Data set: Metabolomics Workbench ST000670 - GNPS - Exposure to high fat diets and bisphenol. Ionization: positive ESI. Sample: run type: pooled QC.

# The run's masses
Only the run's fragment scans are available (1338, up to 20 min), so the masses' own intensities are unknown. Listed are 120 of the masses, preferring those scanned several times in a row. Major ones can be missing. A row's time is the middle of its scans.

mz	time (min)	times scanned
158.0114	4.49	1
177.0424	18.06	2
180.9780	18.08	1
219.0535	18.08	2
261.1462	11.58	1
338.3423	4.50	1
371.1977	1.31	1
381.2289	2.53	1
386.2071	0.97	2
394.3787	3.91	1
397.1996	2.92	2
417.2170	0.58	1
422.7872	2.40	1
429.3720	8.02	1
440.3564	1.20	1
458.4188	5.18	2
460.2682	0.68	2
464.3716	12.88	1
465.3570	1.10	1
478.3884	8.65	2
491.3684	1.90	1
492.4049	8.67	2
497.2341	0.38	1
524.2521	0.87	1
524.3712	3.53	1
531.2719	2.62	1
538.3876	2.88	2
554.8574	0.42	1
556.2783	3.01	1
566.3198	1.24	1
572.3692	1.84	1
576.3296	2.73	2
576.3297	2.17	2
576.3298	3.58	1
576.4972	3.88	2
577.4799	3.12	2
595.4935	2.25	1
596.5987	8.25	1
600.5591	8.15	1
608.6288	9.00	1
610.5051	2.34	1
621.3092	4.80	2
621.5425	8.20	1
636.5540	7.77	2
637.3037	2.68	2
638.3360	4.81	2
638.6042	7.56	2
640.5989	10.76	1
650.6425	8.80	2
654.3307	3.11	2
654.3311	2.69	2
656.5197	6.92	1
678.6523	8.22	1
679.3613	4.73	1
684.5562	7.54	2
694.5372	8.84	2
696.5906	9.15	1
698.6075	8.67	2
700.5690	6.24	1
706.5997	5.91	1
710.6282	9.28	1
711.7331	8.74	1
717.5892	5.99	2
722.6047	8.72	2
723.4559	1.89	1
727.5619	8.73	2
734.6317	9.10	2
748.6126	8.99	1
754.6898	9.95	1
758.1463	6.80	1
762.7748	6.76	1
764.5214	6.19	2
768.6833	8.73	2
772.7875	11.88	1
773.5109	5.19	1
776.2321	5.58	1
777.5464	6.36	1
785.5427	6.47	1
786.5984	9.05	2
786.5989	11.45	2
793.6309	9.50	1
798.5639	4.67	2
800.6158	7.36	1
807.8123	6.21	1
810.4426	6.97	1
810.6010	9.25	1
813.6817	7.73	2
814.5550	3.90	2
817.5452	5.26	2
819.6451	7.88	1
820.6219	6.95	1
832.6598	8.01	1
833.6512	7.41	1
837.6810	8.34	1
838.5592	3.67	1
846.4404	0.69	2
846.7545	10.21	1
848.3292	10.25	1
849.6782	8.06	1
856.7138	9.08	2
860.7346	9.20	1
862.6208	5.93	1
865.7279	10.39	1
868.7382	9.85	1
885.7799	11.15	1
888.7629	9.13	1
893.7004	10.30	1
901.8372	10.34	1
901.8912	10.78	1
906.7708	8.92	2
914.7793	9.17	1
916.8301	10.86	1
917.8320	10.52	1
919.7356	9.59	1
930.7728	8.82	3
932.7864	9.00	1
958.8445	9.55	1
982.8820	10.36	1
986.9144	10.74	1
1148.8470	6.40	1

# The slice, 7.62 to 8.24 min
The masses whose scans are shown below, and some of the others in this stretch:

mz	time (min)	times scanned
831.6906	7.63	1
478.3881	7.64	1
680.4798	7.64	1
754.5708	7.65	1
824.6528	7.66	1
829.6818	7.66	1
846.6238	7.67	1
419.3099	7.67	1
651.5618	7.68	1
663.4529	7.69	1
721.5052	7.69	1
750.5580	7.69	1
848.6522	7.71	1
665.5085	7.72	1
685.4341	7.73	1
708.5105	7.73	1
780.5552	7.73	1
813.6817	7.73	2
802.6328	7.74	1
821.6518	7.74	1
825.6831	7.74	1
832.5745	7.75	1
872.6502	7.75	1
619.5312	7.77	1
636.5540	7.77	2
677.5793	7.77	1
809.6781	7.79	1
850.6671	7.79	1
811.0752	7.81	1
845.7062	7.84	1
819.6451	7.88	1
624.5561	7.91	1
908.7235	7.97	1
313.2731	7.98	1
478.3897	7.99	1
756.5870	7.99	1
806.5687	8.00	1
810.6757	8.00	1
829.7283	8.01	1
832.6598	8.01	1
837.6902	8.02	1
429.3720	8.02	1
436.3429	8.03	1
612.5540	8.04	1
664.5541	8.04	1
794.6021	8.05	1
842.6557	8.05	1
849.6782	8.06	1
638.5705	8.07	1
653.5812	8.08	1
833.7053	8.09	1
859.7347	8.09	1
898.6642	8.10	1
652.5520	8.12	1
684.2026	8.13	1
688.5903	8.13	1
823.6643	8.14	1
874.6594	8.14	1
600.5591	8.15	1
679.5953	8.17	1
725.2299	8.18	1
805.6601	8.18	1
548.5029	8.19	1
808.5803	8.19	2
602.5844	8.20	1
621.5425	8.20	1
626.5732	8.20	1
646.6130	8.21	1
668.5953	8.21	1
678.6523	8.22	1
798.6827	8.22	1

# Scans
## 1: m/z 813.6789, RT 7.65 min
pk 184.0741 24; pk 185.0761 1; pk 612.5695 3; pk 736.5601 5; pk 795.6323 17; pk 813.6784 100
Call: Fragments are those of a sphingomyelin. Mass fits SM 42:2;O2, C47H93N2O6P, as [M+H]+. Only the total of carbons and double bonds is known.
Assigned peaks:
  813.6784 precursor
  184.0741 C5H15NO4P+

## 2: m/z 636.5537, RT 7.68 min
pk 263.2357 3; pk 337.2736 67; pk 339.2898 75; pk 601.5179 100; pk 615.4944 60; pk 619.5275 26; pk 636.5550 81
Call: diacylglycerol; DG 18:1_18:2; C39H70O5; [M+NH4]+. Chain lengths come from the fragments; sn-positions and double-bond positions are open.
Assigned peaks:
  636.5550 precursor
  619.5275 C39H71O5+ loss of NH3
  601.5179 C39H69O4+ loss of H2O + NH3
  339.2898 C21H39O3+
  337.2736 C21H37O3+

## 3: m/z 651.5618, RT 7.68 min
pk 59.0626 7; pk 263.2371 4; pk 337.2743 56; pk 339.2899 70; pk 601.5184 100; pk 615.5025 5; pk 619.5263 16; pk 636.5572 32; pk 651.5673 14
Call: Ranked ion formulas (unconfirmed): C39H75N2O5+, score 0.17.

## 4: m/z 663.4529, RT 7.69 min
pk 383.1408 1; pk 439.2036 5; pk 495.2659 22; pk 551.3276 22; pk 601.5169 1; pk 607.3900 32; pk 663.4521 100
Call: [M+H]+ of Tris(2,4-di-tert-butylphenyl)phosphate (C42H63O4P); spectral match. CC(C)(C)c1ccc(OP(=O)(Oc2ccc(C(C)(C)C)cc2C(C)(C)C)Oc2ccc(C(C)(C)C)cc2C(C)(C)C)c(C(C)(C)C)c1.
Assigned peaks:
  663.4521 precursor
  607.3900 C38H56O4P+ loss of C4H8
  551.3276 C34H48O4P+
  495.2659 C30H40O4P+
  439.2036 C26H32O4P+
  383.1408 C22H24O4P+

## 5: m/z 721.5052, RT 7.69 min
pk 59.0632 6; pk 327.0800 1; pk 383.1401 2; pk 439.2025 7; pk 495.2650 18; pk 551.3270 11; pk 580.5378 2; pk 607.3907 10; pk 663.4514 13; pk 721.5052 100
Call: Best ion formula, uncertain: C44H70N2O4P+. This ion alone may not settle the call. (p = 0.83).
Assigned peaks:
  721.5052 precursor
  663.4514 C42H64O4P+ loss of C2H6N2
  607.3907 C38H56O4P+
  551.3270 C34H48O4P+
  495.2650 C30H40O4P+
  439.2025 C26H32O4P+

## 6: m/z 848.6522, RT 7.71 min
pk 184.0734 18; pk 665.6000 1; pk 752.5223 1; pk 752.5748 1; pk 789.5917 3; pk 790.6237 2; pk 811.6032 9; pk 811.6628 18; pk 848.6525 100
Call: [M+H]+ of PC O-42:6, C50H90NO7P (rule-based lipid annotation). Only the total of carbons and double bonds is known.
Assigned peaks:
  848.6525 precursor
  790.6237 C48H87O6P+•
  752.5748 C47H79NO4P+
  184.0734 C5H15NO4P+

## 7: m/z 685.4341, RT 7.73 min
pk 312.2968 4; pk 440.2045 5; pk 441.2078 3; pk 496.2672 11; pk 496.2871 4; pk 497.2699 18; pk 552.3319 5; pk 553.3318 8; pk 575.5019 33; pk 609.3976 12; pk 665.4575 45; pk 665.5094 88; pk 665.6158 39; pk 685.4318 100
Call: Comes out with scan 4, and the two masses fit one molecule, C42H63O4P, as [M+H]+ there and [M+Na]+ here. That would make the ion C42H63NaO4P+.

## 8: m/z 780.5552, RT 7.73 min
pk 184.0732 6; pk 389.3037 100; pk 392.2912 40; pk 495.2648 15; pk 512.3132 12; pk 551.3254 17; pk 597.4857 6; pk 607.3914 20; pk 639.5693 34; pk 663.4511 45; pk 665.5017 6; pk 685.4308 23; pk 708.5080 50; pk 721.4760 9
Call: Best ion formula, uncertain: C44H79NO8P+. (p = 0.66).
Assigned peaks:
  663.4511 C42H64O4P+
  639.5693 C43H75O3+
  512.3132 C27H47NO6P+
  392.2912 C20H43NO4P+
  389.3037 C25H41O3+
  184.0732 C5H15NO4P+

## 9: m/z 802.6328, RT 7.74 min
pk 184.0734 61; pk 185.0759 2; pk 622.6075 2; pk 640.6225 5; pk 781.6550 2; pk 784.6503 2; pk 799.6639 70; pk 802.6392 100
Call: Fragments are those of a phosphatidylcholine. Mass fits PC 37:1, C45H88NO8P, as [M+H]+.
Assigned peaks:
  802.6392 precursor
  640.6225 C40H82NO4+
  184.0734 C5H15NO4P+

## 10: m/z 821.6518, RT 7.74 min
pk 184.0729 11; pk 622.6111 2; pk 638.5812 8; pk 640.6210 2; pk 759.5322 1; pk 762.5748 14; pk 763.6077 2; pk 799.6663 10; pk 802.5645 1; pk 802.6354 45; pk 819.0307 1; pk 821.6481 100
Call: Lipid SM 41:2;O2 (C46H91N2O6P, [M+Na]+); chains and positions are not fixed. (p = 0.91).
Assigned peaks:
  821.6481 precursor
  762.5748 C43H82NNaO6P+ loss of C3H9N
  622.6111 C40H80NO3+

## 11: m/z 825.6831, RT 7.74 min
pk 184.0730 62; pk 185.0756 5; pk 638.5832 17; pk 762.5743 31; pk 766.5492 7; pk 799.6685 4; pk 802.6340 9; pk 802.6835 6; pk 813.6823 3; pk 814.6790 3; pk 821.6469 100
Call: Best ion formula, uncertain: C48H94N2O6P+. A better scan would help confirm this.

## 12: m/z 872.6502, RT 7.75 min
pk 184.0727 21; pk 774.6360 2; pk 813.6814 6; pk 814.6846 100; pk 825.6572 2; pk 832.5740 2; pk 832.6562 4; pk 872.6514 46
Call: Best ion formula, uncertain: C50H92NNaO7P+. Some main peaks are unassigned, so the spectrum may be mixed.

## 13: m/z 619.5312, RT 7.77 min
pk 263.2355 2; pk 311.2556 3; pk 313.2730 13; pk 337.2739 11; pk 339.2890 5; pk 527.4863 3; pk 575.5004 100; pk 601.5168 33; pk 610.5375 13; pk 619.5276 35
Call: Elutes with scan 2, and together they fit one molecule, C39H70O5, as [M+NH4]+ there and [M+H]+ here. Without that clue: Ranked ion formulas (unconfirmed): C39H71O5+, score 0.86. If right, neutral C39H70O5, [M+H]+. If C39H71O5+: fragment formulas: 601.5168 C39H69O4+, 575.5004 C37H67O4+, 339.2890 C21H39O3+, 337.2739 C21H37O3+, 313.2730 C19H37O3+.

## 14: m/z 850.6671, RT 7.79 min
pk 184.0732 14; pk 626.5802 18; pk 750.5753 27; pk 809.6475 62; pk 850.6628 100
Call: Tentatively the lipid PC O-42:5 (C50H92NO7P, [M+H]+). (p = 0.53).
Assigned peaks:
  850.6628 precursor
  809.6475 C48H90O7P+ loss of C2H3N
  750.5753 C48H79O4P+•
  184.0732 C5H15NO4P+

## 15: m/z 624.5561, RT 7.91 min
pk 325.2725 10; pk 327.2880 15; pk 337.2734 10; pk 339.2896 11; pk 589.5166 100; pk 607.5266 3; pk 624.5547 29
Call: C38H74NO5+; most likely C38H70O5 as [M+NH4]+. No structure assigned. (p = 0.99).
Assigned peaks:
  624.5547 precursor
  589.5166 C38H69O4+ loss of H2O + NH3
  339.2896 C21H39O3+
  337.2734 C21H37O3+
  327.2880 C20H39O3+
  325.2725 C20H37O3+

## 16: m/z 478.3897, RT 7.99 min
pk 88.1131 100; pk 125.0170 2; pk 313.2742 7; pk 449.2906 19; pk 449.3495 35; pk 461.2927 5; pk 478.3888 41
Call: Best ion formula, uncertain: C29H52NO4+. A better scan would help confirm this. (p = 0.86).
Assigned peaks:
  478.3888 precursor
  449.3495 C27H47NO4+•
  313.2742 C19H37O3+
  88.1131 C5H14N+

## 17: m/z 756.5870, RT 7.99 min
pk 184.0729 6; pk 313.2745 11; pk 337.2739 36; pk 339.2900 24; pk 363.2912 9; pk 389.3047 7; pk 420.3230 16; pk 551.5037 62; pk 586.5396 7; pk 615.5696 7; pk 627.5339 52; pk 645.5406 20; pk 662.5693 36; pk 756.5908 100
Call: The ion is C43H83NO7P+. (p = 0.96).
Assigned peaks:
  756.5908 precursor
  645.5406 C41H74O3P+
  627.5339 C41H71O4+
  615.5696 C41H75O3+
  551.5037 C35H67O4+
  420.3230 C22H47NO4P+
  389.3047 C25H41O3+
  363.2912 C23H39O3+
  339.2900 C21H39O3+
  337.2739 C21H37O3+
  313.2745 C19H37O3+
  184.0729 C5H15NO4P+

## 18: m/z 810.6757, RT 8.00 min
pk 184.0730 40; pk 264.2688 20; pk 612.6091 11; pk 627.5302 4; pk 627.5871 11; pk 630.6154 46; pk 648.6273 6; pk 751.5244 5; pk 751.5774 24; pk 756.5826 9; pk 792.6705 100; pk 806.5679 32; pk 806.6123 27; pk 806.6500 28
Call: Losses from the precursor: H2O to 792.6705, C6H12O6 to 630.6154.

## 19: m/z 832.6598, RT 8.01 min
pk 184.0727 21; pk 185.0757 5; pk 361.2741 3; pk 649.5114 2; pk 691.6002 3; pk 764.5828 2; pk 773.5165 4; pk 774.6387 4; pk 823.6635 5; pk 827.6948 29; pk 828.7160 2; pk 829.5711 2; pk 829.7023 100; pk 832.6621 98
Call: The ion is C48H91NNaO8+. This ion alone may not settle the call.

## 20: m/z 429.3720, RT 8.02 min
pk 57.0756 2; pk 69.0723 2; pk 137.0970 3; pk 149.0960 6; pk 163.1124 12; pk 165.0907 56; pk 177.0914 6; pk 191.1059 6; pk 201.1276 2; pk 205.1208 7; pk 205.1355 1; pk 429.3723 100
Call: The ion is C29H49O2+. (p = 0.98).
Assigned peaks:
  429.3723 precursor
  201.1276 C14H17O+
  191.1059 C12H15O2+
  177.0914 C11H13O2+
  165.0907 C10H13O2+
  163.1124 C11H15O+
  149.0960 C10H13O+
  137.0970 C9H13O+

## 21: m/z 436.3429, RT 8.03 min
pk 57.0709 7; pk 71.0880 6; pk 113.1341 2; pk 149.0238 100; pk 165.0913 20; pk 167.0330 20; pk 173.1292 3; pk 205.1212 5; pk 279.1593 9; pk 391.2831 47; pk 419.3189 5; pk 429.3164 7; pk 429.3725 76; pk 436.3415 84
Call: Best ion formula, uncertain: C26H46NO4+. (p = 0.57).
Assigned peaks:
  436.3415 precursor
  391.2831 C24H39O4+ loss of C2H7N
  279.1593 C16H23O4+
  205.1212 C13H17O2+
  167.0330 C8H7O4+
  165.0913 C10H13O2+
  149.0238 C8H5O3+
  57.0709 C4H9+

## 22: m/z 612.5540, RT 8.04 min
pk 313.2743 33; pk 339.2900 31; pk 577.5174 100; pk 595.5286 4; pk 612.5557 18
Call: diacylglycerol; DG 16:0_18:1; C37H70O5; [M+NH4]+.
Assigned peaks:
  612.5557 precursor
  595.5286 C37H71O5+ loss of NH3
  577.5174 C37H69O4+ loss of H2O + NH3
  339.2900 C21H39O3+
  313.2743 C19H37O3+

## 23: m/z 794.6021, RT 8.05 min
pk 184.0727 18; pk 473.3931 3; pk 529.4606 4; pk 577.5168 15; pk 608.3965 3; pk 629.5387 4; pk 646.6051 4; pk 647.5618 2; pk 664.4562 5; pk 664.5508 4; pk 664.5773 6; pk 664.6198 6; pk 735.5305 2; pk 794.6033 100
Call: Tentatively the lipid PC O-38:5 (C46H84NO7P, [M+H]+). (p = 0.56).
Assigned peaks:
  794.6033 precursor
  735.5305 C43H76O7P+ loss of C3H9N
  664.5773 C41H79NO3P+
  577.5168 C37H69O4+
  529.4606 C35H61O3+
  184.0727 C5H15NO4P+

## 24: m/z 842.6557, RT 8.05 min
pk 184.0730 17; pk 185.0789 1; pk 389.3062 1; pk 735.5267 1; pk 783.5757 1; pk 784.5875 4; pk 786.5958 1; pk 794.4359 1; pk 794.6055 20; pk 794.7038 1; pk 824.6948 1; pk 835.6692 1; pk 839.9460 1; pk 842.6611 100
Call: Best ion formula, uncertain: C48H93NO8P+. A better scan would help confirm this. (p = 0.66).
Assigned peaks:
  842.6611 precursor
  794.6055 C46H85NO7P+
  784.5875 C44H83NO8P+ loss of C4H10
  184.0730 C5H15NO4P+

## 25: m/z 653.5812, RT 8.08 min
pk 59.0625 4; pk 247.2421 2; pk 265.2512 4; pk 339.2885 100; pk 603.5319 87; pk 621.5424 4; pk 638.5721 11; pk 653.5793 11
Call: C39H77N2O5+; most likely C39H73NO5 as [M+NH4]+. No structure assigned. (p = 0.74).
Candidates for C39H73NO5 [M+NH4]+, with the chance of each:
  CCCCCCCCC=CCCCCCCCC(=O)OCC(CON)OC(=O)CCCCCCCC=CCCCCCCCC 41%
  other 59%
Assigned peaks:
  653.5793 precursor
  339.2885 C21H39O3+

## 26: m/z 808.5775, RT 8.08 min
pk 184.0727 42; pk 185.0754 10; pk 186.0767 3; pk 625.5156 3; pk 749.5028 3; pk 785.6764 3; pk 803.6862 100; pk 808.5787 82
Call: The ion is C44H84NNaO8P+. A better scan would help confirm this.

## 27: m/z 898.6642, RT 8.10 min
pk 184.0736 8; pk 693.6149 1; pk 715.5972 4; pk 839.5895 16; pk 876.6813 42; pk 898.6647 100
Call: Best ion formula, uncertain: C52H94NNaO7P+. This ion alone may not settle the call.

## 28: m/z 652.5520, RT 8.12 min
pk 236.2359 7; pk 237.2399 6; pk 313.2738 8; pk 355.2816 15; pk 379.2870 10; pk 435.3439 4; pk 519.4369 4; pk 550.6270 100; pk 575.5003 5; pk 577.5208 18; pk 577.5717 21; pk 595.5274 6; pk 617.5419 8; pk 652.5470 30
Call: Best ion formula, uncertain: C39H74NO6+. Some main peaks are unassigned, so the spectrum may be mixed.

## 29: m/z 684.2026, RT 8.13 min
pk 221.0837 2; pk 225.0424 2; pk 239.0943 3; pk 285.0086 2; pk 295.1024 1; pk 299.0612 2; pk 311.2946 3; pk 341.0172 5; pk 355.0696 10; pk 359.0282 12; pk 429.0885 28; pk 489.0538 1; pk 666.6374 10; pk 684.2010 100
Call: Reads as siloxane background ion. (p = 0.95)

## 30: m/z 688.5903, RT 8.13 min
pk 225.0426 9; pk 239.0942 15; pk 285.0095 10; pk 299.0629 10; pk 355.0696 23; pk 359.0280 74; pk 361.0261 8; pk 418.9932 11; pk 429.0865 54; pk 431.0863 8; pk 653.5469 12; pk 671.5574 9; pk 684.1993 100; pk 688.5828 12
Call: Reads as siloxane background ion. (p = 0.95)

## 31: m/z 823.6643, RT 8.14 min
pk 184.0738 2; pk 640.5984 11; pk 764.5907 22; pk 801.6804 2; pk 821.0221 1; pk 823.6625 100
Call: C46H93N2NaO6P+; most likely C46H93N2O6P as [M+Na]+. No structure assigned. (p = 0.87).
Assigned peaks:
  823.6625 precursor
  764.5907 C43H84NNaO6P+ loss of C3H9N

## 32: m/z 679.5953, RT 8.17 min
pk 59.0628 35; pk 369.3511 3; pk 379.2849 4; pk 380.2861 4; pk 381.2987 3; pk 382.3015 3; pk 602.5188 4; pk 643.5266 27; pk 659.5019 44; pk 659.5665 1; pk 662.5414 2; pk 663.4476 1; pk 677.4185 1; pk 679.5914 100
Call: Reads as inorganic or metal-containing ion. A better scan would help confirm this. (p = 0.78)

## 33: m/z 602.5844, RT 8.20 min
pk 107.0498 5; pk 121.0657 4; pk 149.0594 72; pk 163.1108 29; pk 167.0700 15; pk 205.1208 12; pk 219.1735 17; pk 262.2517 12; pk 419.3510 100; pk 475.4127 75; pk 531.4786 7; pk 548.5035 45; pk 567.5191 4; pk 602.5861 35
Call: Best ion formula, uncertain: C40H76NO2+. A better scan would help confirm this. Some main peaks are unassigned, so the spectrum may be mixed.

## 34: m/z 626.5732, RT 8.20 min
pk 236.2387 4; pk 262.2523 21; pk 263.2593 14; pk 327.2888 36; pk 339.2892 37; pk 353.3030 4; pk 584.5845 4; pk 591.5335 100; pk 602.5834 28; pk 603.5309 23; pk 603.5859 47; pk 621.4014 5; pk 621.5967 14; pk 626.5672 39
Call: Best ion formula, uncertain: C38H76NO5+. (p = 0.88).
Assigned peaks:
  626.5672 precursor
  591.5335 C38H71O4+ loss of H2O + NH3
  353.3030 C22H41O3+
  339.2892 C21H39O3+
  327.2888 C20H39O3+
  262.2523 C18H32N+

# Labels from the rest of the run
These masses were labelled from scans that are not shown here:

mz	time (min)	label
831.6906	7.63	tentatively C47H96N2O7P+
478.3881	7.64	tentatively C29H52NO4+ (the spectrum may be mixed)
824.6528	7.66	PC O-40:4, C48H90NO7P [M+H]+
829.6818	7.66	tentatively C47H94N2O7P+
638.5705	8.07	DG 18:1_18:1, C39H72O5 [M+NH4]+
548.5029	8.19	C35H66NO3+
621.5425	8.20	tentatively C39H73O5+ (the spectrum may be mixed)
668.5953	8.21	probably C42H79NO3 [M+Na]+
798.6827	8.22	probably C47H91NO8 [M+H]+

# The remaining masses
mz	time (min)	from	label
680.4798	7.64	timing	probably [M+NH4]+ of the molecule that gives 663.4529 (putatively Tris(2,4-di-tert-butylphenyl)phosphate), usually a lab contaminant
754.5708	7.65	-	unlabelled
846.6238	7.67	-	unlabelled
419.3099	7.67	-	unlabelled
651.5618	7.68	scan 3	unlabelled
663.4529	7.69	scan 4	putatively Tris(2,4-di-tert-butylphenyl)phosphate, C42H63O4P [M+H]+, usually a lab contaminant
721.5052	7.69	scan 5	tentatively C44H70N2O4P+
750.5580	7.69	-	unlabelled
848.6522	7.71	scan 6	PC O-42:6, C50H90NO7P [M+H]+
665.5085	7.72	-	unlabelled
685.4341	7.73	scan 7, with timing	probably [M+Na]+ of the molecule that gives 663.4529 (putatively Tris(2,4-di-tert-butylphenyl)phosphate), usually a lab contaminant
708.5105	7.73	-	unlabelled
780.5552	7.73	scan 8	tentatively C44H79NO8P+
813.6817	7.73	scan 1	SM 42:2;O2, C47H93N2O6P [M+H]+
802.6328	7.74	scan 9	PC 37:1, C45H88NO8P [M+H]+
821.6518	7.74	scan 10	SM 41:2;O2, C46H91N2O6P [M+Na]+
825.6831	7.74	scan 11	tentatively C48H94N2O6P+
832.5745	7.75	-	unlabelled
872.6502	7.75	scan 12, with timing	probably [M+Na]+ of the molecule that gives 850.6671 (tentatively PC O-42:5)
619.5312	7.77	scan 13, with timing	probably [M+H]+ of the molecule that gives 636.5540 (DG 18:1_18:2)
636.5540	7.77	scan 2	DG 18:1_18:2, C39H70O5 [M+NH4]+
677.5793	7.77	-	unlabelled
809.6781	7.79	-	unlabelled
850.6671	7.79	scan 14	tentatively PC O-42:5, C50H92NO7P [M+H]+
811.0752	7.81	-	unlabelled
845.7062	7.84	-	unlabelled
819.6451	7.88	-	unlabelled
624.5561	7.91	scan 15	probably C38H70O5 [M+NH4]+
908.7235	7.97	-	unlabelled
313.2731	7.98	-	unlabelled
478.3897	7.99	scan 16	tentatively C29H52NO4+
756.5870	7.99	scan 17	C43H83NO7P+
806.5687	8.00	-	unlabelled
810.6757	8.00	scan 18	unlabelled
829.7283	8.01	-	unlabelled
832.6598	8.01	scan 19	probably C48H91NNaO8+
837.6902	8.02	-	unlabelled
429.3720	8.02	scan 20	C29H49O2+
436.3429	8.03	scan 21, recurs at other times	tentatively C26H46NO4+ (perhaps background, or a peak's tail)
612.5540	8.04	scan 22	DG 16:0_18:1, C37H70O5 [M+NH4]+
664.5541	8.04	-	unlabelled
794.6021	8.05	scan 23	tentatively PC O-38:5, C46H84NO7P [M+H]+
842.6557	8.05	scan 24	tentatively C48H93NO8P+
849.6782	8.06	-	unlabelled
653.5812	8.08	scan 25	probably C39H73NO5 [M+NH4]+
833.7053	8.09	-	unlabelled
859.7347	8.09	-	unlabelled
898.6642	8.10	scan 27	tentatively C52H94NNaO7P+
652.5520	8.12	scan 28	tentatively C39H74NO6+ (the spectrum may be mixed)
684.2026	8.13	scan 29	probably a siloxane background ion
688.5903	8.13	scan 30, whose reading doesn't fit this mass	unlabelled
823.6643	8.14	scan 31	probably C46H93N2O6P [M+Na]+
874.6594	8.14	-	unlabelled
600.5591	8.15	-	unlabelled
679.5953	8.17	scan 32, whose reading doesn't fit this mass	unlabelled
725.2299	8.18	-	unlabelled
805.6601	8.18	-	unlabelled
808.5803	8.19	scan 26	probably C44H84NNaO8P+
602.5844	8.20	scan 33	tentatively C40H76NO2+ (the spectrum may be mixed)
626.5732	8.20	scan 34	tentatively C38H76NO5+
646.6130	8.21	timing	probably [M+H]+ of the molecule that gives 668.5953 (C42H79NO3)
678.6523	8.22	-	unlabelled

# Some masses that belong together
- At 7.69 min, 3 masses probably come from one molecule, putatively Tris(2,4-di-tert-butylphenyl)phosphate (C42H63O4P), usually a lab contaminant: 663.4529 [M+H]+, 685.4341 [M+Na]+ and 680.4798 [M+NH4]+.
- At 7.77 min, 2 masses probably come from one molecule, DG 18:1_18:2 (C39H70O5): 636.5540 [M+NH4]+ and 619.5312 [M+H]+.
- At 7.79 min, 2 masses probably come from one molecule, tentatively PC O-42:5 (C50H92NO7P): 850.6671 [M+H]+ and 872.6502 [M+Na]+.
- At 8.21 min, 2 masses probably come from one molecule, C42H79NO3: 668.5953 [M+Na]+ and 646.6130 [M+H]+.